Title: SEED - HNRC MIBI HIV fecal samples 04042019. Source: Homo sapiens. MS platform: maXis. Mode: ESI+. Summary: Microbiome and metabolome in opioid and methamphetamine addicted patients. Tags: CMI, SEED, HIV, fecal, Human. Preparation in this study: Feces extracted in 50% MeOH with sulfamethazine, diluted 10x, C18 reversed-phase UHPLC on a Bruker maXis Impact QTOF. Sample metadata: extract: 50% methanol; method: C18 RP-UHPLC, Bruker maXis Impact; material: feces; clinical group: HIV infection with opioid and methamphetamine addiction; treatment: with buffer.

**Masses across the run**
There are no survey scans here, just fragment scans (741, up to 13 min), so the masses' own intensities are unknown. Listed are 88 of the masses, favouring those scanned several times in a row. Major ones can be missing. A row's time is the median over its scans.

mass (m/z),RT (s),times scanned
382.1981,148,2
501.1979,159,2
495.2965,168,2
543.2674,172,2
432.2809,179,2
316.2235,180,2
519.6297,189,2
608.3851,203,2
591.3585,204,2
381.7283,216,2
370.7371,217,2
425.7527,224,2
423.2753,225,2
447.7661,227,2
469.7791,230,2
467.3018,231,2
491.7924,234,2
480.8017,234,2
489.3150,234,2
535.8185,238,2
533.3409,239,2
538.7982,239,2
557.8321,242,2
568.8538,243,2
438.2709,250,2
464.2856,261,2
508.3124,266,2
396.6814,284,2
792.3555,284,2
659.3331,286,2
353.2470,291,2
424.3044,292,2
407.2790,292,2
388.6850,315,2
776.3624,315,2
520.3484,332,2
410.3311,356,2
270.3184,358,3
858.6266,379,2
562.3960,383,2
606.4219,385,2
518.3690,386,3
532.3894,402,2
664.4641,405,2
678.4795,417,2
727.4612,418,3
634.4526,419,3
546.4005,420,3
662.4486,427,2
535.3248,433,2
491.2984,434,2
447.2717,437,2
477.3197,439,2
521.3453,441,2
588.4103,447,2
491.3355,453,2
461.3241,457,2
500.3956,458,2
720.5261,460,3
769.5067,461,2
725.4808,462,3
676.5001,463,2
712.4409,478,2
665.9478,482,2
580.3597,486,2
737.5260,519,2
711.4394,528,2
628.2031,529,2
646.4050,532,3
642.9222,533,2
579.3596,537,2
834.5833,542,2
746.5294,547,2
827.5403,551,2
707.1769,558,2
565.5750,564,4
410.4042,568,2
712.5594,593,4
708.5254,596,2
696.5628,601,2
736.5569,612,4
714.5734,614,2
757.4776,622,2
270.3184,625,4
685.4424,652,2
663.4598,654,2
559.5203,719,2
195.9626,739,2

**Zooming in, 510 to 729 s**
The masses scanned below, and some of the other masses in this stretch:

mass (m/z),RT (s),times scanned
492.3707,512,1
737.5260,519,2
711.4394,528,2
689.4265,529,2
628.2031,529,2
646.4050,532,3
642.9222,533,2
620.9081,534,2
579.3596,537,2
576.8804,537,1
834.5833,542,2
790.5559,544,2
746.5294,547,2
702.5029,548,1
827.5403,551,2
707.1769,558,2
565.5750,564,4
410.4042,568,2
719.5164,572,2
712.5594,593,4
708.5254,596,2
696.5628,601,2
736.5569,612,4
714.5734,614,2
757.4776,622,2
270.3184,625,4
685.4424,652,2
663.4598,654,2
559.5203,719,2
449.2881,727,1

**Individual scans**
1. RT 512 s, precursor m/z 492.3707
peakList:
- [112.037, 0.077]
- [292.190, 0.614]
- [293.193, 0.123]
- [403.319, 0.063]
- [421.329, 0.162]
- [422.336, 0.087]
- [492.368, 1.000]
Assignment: Formula candidates: C29H50NO5+, score 0.10.

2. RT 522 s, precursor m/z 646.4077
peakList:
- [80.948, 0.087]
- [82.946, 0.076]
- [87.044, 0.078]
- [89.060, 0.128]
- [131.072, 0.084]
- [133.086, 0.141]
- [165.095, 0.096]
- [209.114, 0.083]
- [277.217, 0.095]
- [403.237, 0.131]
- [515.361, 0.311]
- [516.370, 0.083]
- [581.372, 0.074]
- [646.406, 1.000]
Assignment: Fragments with one fitting formula: 89.060 C4H9O2+, 87.044 C4H7O2+.

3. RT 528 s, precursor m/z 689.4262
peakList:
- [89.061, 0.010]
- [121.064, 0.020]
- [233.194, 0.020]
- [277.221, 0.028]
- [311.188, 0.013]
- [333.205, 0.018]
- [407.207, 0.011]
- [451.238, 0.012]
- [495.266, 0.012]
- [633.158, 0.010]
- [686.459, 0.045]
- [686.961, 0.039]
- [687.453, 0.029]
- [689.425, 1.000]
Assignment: Unknown.

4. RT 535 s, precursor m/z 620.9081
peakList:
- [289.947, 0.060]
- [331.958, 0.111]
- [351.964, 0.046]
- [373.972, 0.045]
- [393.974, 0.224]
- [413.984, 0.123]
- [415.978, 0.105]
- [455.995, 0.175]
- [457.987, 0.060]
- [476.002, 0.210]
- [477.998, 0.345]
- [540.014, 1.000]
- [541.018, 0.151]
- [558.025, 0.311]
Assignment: Reads as inorganic or metal-containing ion. (p = 0.80)

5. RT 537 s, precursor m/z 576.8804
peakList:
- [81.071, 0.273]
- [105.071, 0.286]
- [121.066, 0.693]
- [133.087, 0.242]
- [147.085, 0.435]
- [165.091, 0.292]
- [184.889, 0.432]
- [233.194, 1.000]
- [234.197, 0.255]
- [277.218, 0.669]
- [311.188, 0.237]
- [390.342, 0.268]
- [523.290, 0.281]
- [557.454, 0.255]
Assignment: Fragments with one fitting formula: 81.071 C6H9+.

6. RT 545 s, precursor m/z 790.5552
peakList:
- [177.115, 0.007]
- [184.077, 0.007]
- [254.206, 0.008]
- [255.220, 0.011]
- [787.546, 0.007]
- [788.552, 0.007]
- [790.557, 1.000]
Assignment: Ion formula probably C42H81NO10P+. A better scan would help confirm this.

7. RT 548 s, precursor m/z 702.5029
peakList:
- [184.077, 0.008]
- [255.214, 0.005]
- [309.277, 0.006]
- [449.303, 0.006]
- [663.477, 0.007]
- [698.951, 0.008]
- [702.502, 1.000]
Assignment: Ion formula C38H73NO8P+; adduct and structure open. A better scan would help confirm this.

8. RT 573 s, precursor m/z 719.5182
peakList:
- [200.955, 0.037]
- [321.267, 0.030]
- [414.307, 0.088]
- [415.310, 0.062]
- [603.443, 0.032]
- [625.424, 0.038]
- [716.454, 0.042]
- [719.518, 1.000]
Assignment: Ion formula probably C44H72NaO6+. This ion alone may not settle the call.

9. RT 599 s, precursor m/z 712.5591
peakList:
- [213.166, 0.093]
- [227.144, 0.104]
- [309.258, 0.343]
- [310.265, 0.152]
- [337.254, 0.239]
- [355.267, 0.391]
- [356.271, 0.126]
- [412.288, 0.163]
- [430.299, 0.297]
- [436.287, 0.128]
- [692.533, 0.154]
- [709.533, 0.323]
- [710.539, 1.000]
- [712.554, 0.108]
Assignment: No confident match or formula.

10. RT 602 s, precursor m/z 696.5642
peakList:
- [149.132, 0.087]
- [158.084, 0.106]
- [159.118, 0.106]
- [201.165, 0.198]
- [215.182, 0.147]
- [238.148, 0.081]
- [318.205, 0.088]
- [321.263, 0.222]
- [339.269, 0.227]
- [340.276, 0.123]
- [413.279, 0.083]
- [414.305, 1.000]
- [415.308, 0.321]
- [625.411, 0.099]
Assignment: Fragments with one fitting formula: 149.132 C11H17+.

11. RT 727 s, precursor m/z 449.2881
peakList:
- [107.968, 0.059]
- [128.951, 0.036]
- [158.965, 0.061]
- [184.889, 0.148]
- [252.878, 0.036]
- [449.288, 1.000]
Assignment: Ion formula probably C24H42NaO6+. This ion alone may not settle the call.

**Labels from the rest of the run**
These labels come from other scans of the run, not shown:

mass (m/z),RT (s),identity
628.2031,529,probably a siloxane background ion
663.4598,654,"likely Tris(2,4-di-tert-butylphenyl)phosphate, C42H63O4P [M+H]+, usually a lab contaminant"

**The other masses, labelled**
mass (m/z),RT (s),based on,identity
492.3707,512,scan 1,unknown
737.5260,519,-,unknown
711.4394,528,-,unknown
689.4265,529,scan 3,unknown
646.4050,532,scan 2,unknown
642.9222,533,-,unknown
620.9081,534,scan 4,probably an inorganic or metal-containing ion
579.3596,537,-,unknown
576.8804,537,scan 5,unknown
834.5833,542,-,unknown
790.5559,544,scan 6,tentatively C42H81NO10P+
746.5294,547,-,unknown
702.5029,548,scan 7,probably C38H73NO8P+
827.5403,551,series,"probably an ethoxylated polymer, one of a series with steps of C2H4O"
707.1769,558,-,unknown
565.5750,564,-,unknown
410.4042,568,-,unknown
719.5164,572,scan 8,tentatively C44H72NaO6+
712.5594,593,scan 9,unknown
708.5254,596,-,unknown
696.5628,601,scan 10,unknown
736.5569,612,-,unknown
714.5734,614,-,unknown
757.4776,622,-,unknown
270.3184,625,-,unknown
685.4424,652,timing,"probably [M+Na]+ of the molecule that gives 663.4598 (likely Tris(2,4-di-tert-butylphenyl)phosphate), usually a lab contaminant"
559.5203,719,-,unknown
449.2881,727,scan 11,tentatively C24H42NaO6+

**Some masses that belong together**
- At 654 s, 2 masses probably come from one molecule, likely Tris(2,4-di-tert-butylphenyl)phosphate (C42H63O4P), usually a lab contaminant: 663.4598 [M+H]+ and 685.4424 [M+Na]+.